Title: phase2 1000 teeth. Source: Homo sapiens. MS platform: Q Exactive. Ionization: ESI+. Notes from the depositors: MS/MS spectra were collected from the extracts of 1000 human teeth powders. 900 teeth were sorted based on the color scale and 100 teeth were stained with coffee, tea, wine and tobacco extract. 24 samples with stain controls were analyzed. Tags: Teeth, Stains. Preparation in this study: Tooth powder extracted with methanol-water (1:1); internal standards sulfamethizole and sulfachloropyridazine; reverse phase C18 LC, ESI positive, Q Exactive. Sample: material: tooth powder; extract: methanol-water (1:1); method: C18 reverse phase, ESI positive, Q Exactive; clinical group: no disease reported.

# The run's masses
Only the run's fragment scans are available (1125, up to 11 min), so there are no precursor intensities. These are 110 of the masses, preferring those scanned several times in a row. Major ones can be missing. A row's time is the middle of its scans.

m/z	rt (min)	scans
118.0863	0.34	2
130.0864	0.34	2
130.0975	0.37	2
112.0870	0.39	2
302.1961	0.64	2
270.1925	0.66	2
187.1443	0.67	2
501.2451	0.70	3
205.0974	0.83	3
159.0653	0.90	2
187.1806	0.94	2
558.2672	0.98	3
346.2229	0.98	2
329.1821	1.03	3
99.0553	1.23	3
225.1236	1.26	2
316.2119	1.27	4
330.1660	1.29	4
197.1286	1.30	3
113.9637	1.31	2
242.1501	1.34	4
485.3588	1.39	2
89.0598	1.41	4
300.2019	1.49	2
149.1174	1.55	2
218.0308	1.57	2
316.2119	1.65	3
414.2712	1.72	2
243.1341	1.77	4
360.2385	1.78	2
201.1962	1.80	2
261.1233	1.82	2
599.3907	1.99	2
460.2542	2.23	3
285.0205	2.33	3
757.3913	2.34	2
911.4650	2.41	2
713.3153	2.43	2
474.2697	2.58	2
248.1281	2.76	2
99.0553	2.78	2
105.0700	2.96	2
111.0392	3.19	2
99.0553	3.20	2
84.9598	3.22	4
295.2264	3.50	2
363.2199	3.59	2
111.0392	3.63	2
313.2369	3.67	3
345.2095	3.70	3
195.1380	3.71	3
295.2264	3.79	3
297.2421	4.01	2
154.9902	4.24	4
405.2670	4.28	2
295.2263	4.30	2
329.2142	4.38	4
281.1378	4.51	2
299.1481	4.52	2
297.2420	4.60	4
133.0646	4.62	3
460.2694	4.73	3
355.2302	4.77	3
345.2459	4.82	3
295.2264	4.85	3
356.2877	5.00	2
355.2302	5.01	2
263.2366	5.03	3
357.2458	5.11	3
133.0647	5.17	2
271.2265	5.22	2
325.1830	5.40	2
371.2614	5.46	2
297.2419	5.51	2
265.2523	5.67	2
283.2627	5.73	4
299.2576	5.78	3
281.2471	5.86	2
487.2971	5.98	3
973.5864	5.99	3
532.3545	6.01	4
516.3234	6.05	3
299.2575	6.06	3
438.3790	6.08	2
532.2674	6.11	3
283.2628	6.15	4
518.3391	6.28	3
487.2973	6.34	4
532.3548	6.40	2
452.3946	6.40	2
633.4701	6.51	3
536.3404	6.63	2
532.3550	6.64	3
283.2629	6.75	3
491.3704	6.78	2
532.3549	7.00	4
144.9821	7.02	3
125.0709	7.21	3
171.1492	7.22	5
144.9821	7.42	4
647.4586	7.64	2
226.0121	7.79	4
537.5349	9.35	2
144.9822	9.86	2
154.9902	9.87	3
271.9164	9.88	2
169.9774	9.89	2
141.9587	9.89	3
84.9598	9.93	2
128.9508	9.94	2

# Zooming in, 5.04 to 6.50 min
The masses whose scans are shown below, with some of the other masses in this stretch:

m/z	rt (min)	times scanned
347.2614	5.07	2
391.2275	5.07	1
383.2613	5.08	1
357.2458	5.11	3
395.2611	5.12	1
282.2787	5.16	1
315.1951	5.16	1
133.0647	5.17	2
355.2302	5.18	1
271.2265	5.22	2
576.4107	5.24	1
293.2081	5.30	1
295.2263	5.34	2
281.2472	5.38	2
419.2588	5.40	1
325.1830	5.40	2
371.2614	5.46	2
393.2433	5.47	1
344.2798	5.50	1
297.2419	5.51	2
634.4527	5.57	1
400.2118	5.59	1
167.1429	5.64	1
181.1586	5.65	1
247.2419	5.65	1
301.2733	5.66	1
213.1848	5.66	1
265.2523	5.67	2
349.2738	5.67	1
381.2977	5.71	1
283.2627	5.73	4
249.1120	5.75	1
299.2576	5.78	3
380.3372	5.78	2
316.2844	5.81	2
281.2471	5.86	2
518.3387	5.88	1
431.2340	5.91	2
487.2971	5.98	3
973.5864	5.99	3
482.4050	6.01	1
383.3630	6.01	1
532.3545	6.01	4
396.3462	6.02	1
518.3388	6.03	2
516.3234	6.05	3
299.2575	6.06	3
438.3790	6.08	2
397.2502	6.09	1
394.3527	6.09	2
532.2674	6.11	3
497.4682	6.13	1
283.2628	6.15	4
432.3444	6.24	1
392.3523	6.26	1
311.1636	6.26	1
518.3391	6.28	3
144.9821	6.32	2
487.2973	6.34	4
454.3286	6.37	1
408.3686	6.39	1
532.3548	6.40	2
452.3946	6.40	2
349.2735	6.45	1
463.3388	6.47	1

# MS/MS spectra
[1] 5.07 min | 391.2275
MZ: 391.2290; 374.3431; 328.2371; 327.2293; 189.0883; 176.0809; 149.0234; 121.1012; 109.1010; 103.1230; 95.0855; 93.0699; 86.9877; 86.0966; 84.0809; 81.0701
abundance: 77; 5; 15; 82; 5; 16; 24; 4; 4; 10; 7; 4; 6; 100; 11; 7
Small ions: 103.1230 C5H15N2+, 95.0855 C7H11+, 86.0966 C5H12N+, 84.0809 C5H10N+, 81.0701 C6H9+. Often a marker: 86.0966 (leucine or isoleucine immonium); isomers are possible.

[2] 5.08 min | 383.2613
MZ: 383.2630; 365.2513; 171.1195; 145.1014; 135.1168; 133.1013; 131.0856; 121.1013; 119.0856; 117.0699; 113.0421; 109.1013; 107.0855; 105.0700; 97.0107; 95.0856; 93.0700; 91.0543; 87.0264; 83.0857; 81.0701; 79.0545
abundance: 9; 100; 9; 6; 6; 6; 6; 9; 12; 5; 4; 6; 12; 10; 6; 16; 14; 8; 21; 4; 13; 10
Composition C22H39O3S+; not identified further.
Peak formulas, by exact mass: 79.0545: C6H7+; 81.0701: C6H9+; 83.0857: C6H11+; 87.0264: C4H7S+; 91.0543: C7H7+; 93.0700: C7H9+; 95.0856: C7H11+; 97.0107: C5H5S+; 105.0700: C8H9+; 107.0855: C8H11+; 109.1013: C8H13+; 113.0421: C6H9S+; 117.0699: C9H9+; 119.0856: C9H11+; 121.1013: C9H13+; 131.0856: C10H11+; 133.1013: C10H13+; 135.1168: C10H15+; 145.1014: C11H13+; 171.1195: C10H19S+; 365.2513: C22H37O2S+ (H2O lost); 383.2630: C22H39O3S+ precursor

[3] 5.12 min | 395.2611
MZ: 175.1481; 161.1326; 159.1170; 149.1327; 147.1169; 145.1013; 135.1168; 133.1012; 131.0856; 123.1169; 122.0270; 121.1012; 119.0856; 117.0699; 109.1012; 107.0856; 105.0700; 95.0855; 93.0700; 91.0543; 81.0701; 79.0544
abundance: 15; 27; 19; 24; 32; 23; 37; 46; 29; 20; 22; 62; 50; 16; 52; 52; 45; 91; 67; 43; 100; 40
Ion formula probably C23H39O3S+.
Peak formulas, by exact mass: 79.0544: C6H7+; 81.0701: C6H9+; 91.0543: C7H7+; 93.0700: C7H9+; 95.0855: C7H11+; 105.0700: C8H9+; 107.0856: C8H11+; 109.1012: C8H13+; 117.0699: C9H9+; 119.0856: C9H11+; 121.1012: C9H13+; 123.1169: C9H15+; 131.0856: C10H11+; 133.1012: C10H13+; 135.1168: C10H15+; 145.1013: C11H13+; 147.1169: C11H15+; 149.1327: C11H17+; 159.1170: C12H15+; 161.1326: C12H17+; 175.1481: C13H19+

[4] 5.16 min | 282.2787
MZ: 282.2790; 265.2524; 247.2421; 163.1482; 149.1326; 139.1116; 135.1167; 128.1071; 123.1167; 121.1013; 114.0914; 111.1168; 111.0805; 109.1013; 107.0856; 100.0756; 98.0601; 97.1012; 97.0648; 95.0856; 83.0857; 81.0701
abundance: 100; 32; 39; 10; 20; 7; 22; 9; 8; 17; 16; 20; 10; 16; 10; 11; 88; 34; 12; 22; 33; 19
Composition C18H36NO+; not identified further.
Peak formulas, by exact mass: 81.0701: C6H9+; 83.0857: C6H11+; 95.0856: C7H11+; 97.0648: C6H9O+; 97.1012: C7H13+; 98.0601: C5H8NO+; 100.0756: C5H10NO+; 107.0856: C8H11+; 109.1013: C8H13+; 111.0805: C7H11O+; 111.1168: C8H15+; 114.0914: C6H12NO+; 121.1013: C9H13+; 123.1167: C9H15+; 128.1071: C7H14NO+; 135.1167: C10H15+; 139.1116: C9H15O+; 149.1326: C11H17+; 247.2421: C18H31+ (H2O + NH3 lost); 265.2524: C18H33O+ (NH3 lost); 282.2790: C18H36NO+ precursor

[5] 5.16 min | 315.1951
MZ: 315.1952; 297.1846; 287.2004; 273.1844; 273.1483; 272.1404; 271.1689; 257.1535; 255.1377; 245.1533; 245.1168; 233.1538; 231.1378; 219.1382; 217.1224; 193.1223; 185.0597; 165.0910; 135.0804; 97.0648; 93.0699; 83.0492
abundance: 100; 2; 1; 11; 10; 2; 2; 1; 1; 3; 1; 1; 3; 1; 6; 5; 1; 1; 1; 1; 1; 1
Composition C20H27O3+; not identified further.
Peak formulas, by exact mass: 83.0492: C5H7O+; 93.0699: C7H9+; 97.0648: C6H9O+; 135.0804: C9H11O+; 165.0910: C10H13O2+; 185.0597: C12H9O2+; 193.1223: C12H17O2+; 217.1224: C14H17O2+ (C6H10O lost); 219.1382: C14H19O2+ (C6H8O lost); 231.1378: C15H19O2+ (C5H8O lost); 233.1538: C15H21O2+ (C5H6O lost); 245.1168: C15H17O3+ (C5H10 lost); 245.1533: C16H21O2+ (C4H6O lost); 255.1377: C17H19O2+ (C3H8O lost); 257.1535: C17H21O2+ (C3H6O lost); 271.1689: C18H23O2+ (C2H4O lost); 272.1404: C17H20O3+•; 273.1483: C17H21O3+ (C3H6 lost); 273.1844: C18H25O2+ (C2H2O lost); 287.2004: C19H27O2+ (CO lost); 297.1846: C20H25O2+ (H2O lost); 315.1952: C20H27O3+ precursor

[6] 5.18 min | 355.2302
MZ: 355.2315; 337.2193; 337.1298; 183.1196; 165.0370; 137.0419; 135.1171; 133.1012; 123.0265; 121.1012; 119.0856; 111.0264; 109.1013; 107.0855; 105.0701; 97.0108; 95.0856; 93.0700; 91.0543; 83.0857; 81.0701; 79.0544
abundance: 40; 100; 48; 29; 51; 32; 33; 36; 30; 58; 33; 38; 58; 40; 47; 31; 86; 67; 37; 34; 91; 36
Composition C20H35O3S+; not identified further.
Peak formulas, by exact mass: 79.0544: C6H7+; 81.0701: C6H9+; 83.0857: C6H11+; 91.0543: C7H7+; 93.0700: C7H9+; 95.0856: C7H11+; 97.0108: C5H5S+; 105.0701: C8H9+; 107.0855: C8H11+; 109.1013: C8H13+; 111.0264: C6H7S+; 119.0856: C9H11+; 121.1012: C9H13+; 123.0265: C7H7S+; 133.1012: C10H13+; 135.1171: C10H15+; 137.0419: C8H9S+; 165.0370: C9H9OS+; 183.1196: C11H19S+; 337.2193: C20H33O2S+ (H2O lost); 355.2315: C20H35O3S+ precursor

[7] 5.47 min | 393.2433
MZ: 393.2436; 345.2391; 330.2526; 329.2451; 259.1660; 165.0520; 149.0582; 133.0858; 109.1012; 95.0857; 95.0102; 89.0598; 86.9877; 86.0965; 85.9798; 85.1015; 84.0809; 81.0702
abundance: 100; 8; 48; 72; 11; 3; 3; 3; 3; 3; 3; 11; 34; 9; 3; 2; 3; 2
Small ions: 89.0598 C4H9O2+, 86.0965 C5H12N+.

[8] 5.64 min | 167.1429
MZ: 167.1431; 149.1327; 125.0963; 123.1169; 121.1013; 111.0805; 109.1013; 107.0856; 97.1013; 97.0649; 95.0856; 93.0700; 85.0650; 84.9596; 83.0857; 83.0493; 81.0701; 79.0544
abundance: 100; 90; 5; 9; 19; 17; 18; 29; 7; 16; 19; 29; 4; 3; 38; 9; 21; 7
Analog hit: 10-Hydroxydecanoic acid | O=C(O)CCCCCCCCCO | [M+H-2H2O]+ | delta +14.0157 | +CH2. That gives C11H19O+. Probably one more CH2 (methylated form or homolog); the site is not known. The formula is firmer than the structure.
Peak formulas, by exact mass: 79.0544: C6H7+ (C5H12O lost); 81.0701: C6H9+ (C5H10O lost); 83.0493: C5H7O+ (C6H12 lost); 83.0857: C6H11+ (C5H8O lost); 85.0650: C5H9O+ (C6H10 lost); 93.0700: C7H9+ (C4H10O lost); 95.0856: C7H11+ (C4H8O lost); 97.0649: C6H9O+ (C5H10 lost); 97.1013: C7H13+ (C4H6O lost); 107.0856: C8H11+ (C3H8O lost); 109.1013: C8H13+ (C3H6O lost); 111.0805: C7H11O+ (C4H8 lost); 121.1013: C9H13+ (C2H6O lost); 123.1169: C9H15+ (C2H4O lost); 125.0963: C8H13O+ (C3H6 lost); 149.1327: C11H17+ (H2O lost); 167.1431: C11H19O+ precursor

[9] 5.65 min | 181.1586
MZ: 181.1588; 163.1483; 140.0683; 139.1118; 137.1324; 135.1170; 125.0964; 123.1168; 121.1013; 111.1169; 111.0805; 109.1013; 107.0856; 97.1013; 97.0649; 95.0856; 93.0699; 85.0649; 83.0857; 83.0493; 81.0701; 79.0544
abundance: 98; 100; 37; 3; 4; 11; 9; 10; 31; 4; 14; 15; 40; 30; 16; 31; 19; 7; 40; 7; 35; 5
Composition C12H21O+; not identified further.
Peak formulas, by exact mass: 79.0544: C6H7+; 81.0701: C6H9+; 83.0493: C5H7O+ (C7H14 lost); 83.0857: C6H11+ (C6H10O lost); 85.0649: C5H9O+ (C7H12 lost); 93.0699: C7H9+ (C5H12O lost); 95.0856: C7H11+ (C5H10O lost); 97.0649: C6H9O+ (C6H12 lost); 97.1013: C7H13+ (C5H8O lost); 107.0856: C8H11+ (C4H10O lost); 109.1013: C8H13+ (C4H8O lost); 111.0805: C7H11O+ (C5H10 lost); 111.1169: C8H15+ (C4H6O lost); 121.1013: C9H13+ (C3H8O lost); 123.1168: C9H15+ (C3H6O lost); 125.0964: C8H13O+ (C4H8 lost); 135.1170: C10H15+ (C2H6O lost); 163.1483: C12H19+ (H2O lost); 181.1588: C12H21O+ precursor

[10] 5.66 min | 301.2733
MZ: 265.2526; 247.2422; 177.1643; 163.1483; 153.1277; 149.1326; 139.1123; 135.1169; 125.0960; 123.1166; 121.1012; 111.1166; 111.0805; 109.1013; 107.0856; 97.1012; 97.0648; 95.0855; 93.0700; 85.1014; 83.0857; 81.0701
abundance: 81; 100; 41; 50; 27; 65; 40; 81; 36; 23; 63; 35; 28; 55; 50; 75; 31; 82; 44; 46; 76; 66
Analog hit: 16-hydroxypalmitic acid | O=C(O)CCCCCCCCCCCCCCCO | [M+H]+ | delta +28.0313 | +C2H4. So [M+H]+ of C18H36O3. Likely change: C2H4 more (chain two carbons longer, or two methyls). The link is tentative.
Peak formulas, by exact mass: 81.0701: C6H9+; 83.0857: C6H11+; 85.1014: C6H13+; 93.0700: C7H9+; 95.0855: C7H11+; 97.0648: C6H9O+; 97.1012: C7H13+; 107.0856: C8H11+; 109.1013: C8H13+; 111.0805: C7H11O+; 111.1166: C8H15+; 121.1012: C9H13+; 123.1166: C9H15+; 125.0960: C8H13O+; 135.1169: C10H15+; 139.1123: C9H15O+; 149.1326: C11H17+; 153.1277: C10H17O+; 163.1483: C12H19+; 247.2422: C18H31+ (3 H2O lost); 265.2526: C18H33O+ (2 H2O lost)

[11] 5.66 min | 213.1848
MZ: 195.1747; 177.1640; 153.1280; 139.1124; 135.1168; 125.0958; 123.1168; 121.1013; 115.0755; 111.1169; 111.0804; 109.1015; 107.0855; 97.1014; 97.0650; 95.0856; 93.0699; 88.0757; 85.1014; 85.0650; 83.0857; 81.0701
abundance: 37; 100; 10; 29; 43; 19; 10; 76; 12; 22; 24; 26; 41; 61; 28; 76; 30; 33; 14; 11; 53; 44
Putatively delta-Tridecalactone (C13H24O2, [M+H]+): CCCCCCCCC1CCCC(=O)O1.
Peak formulas, by exact mass: 81.0701: C6H9+; 83.0857: C6H11+; 85.1014: C6H13+ from *CCCCCC; 93.0699: C7H9+; 95.0856: C7H11+; 97.1014: C7H13+; 107.0855: C8H11+; 109.1015: C8H13+; 111.1169: C8H15+; 115.0755: C6H11O2+ from *CC1CCCC(=O)O1; 123.1168: C9H15+ (C4H10O2 lost); 125.0958: C8H13O+ (C5H12O lost); 135.1168: C10H15+; 139.1124: C9H15O+ (C4H10O lost); 153.1280: C10H17O+ (C3H8O lost); 177.1640: C13H21+ (2 H2O lost); 195.1747: C13H23O+ (H2O lost)

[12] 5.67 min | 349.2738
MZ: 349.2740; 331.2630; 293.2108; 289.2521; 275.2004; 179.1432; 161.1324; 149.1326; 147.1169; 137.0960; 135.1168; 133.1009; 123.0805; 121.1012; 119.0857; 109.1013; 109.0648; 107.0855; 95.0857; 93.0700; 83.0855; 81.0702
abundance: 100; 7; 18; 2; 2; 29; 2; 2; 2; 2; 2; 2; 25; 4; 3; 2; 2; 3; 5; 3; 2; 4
C22H37O3+; most likely C22H36O3 as [M+H]+. No structure assigned.
Candidates for C22H36O3 [M+H]+, with the chance of each: 12,15-Epoxy-13,14-dimethyleicosa-10,12,14-trienoic acid, CCCCCc1oc(C=CCCCCCCCCC(=O)O)c(C)c1C, p=34%; other, p=66%
Peak formulas, by exact mass: 81.0702: C6H9+; 83.0855: C6H11+; 93.0700: C7H9+; 95.0857: C7H11+; 107.0855: C8H11+; 109.0648: C7H9O+; 109.1013: C8H13+; 119.0857: C9H11+; 121.1012: C9H13+; 123.0805: C8H11O+; 133.1009: C10H13+; 135.1168: C10H15+; 137.0960: C9H13O+; 147.1169: C11H15+; 149.1326: C11H17+; 161.1324: C12H17+; 179.1432: C12H19O+; 275.2004: C18H27O2+ (C4H10O lost); 289.2521: C20H33O+ (C2H4O2 lost); 293.2108: C18H29O3+ (C4H8 lost); 331.2630: C22H35O2+ (H2O lost); 349.2740: C22H37O3+ precursor

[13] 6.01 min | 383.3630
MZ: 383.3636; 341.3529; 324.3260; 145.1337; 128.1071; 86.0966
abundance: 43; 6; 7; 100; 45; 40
C23H47N2O2+; most likely C23H46N2O2 as [M+H]+. No structure assigned.
Candidates for C23H46N2O2 [M+H]+, with the chance of each: CCCCCCCCCCCCCCCC(=O)NCCCCCNC(C)=O (in silico), p=19%; other, p=81%
Peak formulas, by exact mass: 86.0966: C5H12N+; 128.1071: C7H14NO+; 145.1337: C7H17N2O+; 324.3260: C21H42NO+ (C2H5NO lost); 341.3529: C21H45N2O+ (C2H2O lost); 383.3636: C23H47N2O2+ precursor

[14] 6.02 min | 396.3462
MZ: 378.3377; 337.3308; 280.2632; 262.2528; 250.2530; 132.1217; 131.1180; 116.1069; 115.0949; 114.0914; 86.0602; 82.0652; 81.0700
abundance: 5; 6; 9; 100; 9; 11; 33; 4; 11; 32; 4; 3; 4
Likely the lipid Cer 24:2;O2 (C24H45NO3, [M+H]+).
Peak formulas, by exact mass: 114.0914: C6H12NO+; 250.2530: C17H32N+; 262.2528: C18H32N+; 280.2632: C18H34NO+; 378.3377: C24H44NO2+ (H2O lost)

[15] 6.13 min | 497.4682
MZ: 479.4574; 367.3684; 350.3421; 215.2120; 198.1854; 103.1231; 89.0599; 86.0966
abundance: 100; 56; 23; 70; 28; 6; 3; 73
Ion formula probably C30H61N2O3+.
Candidates for C30H60N2O3 [M+H]+, with the chance of each: N-[2-(decanoylamino)ethyl]-12-hydroxyoctadecanamide, CCCCCCCCCC(=O)NCCNC(=O)CCCCCCCCCCC(O)CCCCCC, p=19%; other, p=81%
Peak formulas, by exact mass: 86.0966: C5H12N+; 103.1231: C5H15N2+; 198.1854: C12H24NO+; 215.2120: C12H27N2O+; 350.3421: C23H44NO+; 367.3684: C23H47N2O+; 479.4574: C30H59N2O2+ (H2O lost)

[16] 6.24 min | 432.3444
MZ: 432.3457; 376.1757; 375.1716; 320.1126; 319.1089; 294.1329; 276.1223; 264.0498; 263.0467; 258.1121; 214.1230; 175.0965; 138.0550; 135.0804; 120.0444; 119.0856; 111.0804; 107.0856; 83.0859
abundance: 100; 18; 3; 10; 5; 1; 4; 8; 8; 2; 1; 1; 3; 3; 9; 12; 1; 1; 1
Small ions: 138.0550 C7H8NO2+, 135.0804 C9H11O+, 119.0856 C9H11+, 107.0856 C8H11+, 83.0859 C6H11+.

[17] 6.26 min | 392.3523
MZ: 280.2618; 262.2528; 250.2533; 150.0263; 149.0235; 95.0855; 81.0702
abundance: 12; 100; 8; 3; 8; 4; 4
Ion formula probably C25H46NO2+.
Peak formulas, by exact mass: 250.2533: C17H32N+; 262.2528: C18H32N+

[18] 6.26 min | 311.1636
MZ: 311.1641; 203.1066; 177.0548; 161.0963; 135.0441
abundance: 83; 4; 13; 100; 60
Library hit: Avobenzone; C20H22O3; [M+H]+; COc1ccc(C(=O)CC(=O)c2ccc(C(C)(C)C)cc2)cc1.
Peak formulas, by exact mass: 135.0441: C8H7O2+ methylenedioxybenzyl or methoxybenzoyl; 161.0963: C11H13O+ from *C(=O)c1ccc(C(C)(C)C)cc1; 177.0548: C10H9O3+ from *C(=O)CC(=O)c1ccc(OC)cc1; 203.1066: C13H15O2+ from *C(=O)CC(=O)c1ccc(C(C)(C)C)cc1; 311.1641: C20H23O3+ precursor

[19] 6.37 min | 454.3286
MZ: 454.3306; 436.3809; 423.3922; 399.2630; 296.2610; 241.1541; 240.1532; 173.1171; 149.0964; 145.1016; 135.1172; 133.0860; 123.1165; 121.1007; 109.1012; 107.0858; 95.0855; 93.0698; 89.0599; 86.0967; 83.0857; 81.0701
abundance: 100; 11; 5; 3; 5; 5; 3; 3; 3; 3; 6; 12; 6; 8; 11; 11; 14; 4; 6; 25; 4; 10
Small ions: 173.1171 C9H17O3+, 149.0964 C10H13O+, 145.1016 C11H13+, 135.1172 C10H15+, 133.0860 C6H13O3+, 123.1165 C9H15+, 121.1007 C9H13+, 109.1012 C8H13+, 107.0858 C8H11+, 95.0855 C7H11+, 93.0698 C7H9+, 89.0599 C4H9O2+, 86.0967 C5H12N+, 83.0857 C6H11+, 81.0701 C6H9+. Often a marker: 133.0860 (polyethylene glycol unit), 89.0599 (polyethylene glycol unit), 86.0967 (leucine or isoleucine immonium); isomers are possible. Candidate ion formulas, none certain: C22H49NO6P+, score 0.39.

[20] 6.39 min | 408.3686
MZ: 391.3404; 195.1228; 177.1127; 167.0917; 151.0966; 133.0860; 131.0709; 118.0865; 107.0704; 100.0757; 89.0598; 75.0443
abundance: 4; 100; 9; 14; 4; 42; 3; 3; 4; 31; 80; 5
Composition C22H50NO5+; not identified further.
Peak formulas, by exact mass: 75.0443: C3H7O2+; 107.0704: C4H11O3+; 151.0966: C6H15O4+; 167.0917: C6H15O5+; 195.1228: C8H19O5+

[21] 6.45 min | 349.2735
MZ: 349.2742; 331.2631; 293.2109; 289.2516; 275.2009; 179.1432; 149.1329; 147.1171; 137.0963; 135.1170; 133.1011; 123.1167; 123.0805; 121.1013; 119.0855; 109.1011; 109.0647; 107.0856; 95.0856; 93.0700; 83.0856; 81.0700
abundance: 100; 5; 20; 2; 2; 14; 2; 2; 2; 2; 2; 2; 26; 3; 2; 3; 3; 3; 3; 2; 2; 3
C22H37O3+; most likely C22H36O3 as [M+H]+. No structure assigned.
Candidates for C22H36O3 [M+H]+, with the chance of each: 12,15-Epoxy-13,14-dimethyleicosa-10,12,14-trienoic acid, CCCCCc1oc(C=CCCCCCCCCC(=O)O)c(C)c1C, p=19%; other, p=81%
Peak formulas, by exact mass: 81.0700: C6H9+; 83.0856: C6H11+; 93.0700: C7H9+; 95.0856: C7H11+; 107.0856: C8H11+; 109.0647: C7H9O+; 109.1011: C8H13+; 119.0855: C9H11+; 121.1013: C9H13+; 123.0805: C8H11O+; 123.1167: C9H15+; 133.1011: C10H13+; 135.1170: C10H15+; 137.0963: C9H13O+; 147.1171: C11H15+; 149.1329: C11H17+; 179.1432: C12H19O+; 275.2009: C18H27O2+ (C4H10O lost); 293.2109: C18H29O3+ (C4H8 lost); 331.2631: C22H35O2+ (H2O lost); 349.2742: C22H37O3+ precursor

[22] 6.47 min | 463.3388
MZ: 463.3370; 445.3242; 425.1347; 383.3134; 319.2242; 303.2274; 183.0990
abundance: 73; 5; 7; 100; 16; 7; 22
No confident match or formula.

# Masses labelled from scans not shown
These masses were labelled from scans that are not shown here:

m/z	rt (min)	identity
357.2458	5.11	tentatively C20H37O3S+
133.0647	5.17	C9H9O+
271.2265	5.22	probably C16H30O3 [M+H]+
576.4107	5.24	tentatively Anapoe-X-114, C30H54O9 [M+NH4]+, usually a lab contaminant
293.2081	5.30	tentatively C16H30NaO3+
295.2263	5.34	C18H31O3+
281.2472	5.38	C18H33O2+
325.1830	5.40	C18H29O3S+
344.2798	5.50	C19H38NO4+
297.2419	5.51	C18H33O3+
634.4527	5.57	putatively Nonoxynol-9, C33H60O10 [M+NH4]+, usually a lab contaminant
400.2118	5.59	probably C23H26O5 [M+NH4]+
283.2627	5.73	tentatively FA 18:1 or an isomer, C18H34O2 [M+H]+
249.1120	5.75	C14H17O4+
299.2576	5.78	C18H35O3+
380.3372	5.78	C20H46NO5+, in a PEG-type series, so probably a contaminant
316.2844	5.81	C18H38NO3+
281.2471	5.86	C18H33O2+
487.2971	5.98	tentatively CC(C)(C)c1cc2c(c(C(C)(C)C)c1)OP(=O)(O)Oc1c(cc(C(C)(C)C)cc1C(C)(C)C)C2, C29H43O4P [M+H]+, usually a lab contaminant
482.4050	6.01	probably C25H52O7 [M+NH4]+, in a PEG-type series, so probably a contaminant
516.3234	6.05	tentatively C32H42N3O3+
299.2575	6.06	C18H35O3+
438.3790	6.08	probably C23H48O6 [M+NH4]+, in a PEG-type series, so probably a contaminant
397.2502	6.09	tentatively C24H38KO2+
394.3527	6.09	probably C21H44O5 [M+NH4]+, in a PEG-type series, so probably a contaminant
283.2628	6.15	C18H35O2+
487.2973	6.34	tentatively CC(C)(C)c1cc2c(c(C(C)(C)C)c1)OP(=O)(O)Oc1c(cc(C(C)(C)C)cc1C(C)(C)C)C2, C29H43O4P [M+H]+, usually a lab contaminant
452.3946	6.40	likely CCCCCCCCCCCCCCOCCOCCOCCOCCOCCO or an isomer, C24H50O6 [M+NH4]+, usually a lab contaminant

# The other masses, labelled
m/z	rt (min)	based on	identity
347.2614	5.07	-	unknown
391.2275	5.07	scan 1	unknown
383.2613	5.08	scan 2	C22H39O3S+
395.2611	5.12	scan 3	tentatively C23H39O3S+
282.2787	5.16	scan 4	C18H36NO+
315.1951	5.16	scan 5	C20H27O3+
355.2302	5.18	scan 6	C20H35O3S+
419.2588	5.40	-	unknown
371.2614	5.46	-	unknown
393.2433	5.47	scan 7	unknown
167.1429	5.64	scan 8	C11H19O+
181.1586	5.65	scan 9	C12H21O+
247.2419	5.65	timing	probably [M+H-2H2O]+ of the molecule that gives 283.2627 (tentatively FA 18:1 or an isomer)
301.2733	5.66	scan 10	probably C18H36O3 [M+H]+
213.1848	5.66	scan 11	putatively delta-Tridecalactone, C13H24O2 [M+H]+
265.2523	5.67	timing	probably [M+H-H2O]+ of the molecule that gives 283.2627 (tentatively FA 18:1 or an isomer)
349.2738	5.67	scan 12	probably C22H36O3 [M+H]+
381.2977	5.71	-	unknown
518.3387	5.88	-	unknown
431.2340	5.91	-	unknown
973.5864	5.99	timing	probably [2M+H]+ of the molecule that gives 487.2971 (C29H43O4P), usually a lab contaminant
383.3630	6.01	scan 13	probably C23H46N2O2 [M+H]+
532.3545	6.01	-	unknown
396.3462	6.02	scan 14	likely Cer 24:2;O2, C24H45NO3 [M+H]+
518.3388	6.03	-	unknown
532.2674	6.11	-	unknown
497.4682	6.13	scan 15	tentatively C30H61N2O3+
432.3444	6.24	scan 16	unknown
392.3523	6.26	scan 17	tentatively C25H46NO2+
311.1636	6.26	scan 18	putatively Avobenzone, C20H22O3 [M+H]+
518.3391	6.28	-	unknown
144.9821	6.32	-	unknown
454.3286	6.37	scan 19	unknown
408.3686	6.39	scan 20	C22H50NO5+, in a PEG-type series, so probably a contaminant
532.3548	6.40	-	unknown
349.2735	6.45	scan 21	probably C22H36O3 [M+H]+
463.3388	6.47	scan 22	unknown

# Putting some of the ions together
- At 5.73 min, 3 masses probably come from one molecule, tentatively FA 18:1 or an isomer (C18H34O2): 283.2627 [M+H]+, 265.2523 [M+H-H2O]+ and 247.2419 [M+H-2H2O]+.
- At 5.98 min, 2 masses probably come from one molecule, tentatively CC(C)(C)c1cc2c(c(C(C)(C)C)c1)OP(=O)(O)Oc1c(cc(C(C)(C)C)cc1C(C)(C)C)C2 (C29H43O4P), usually a lab contaminant: 487.2971 [M+H]+ and 973.5864 [2M+H]+.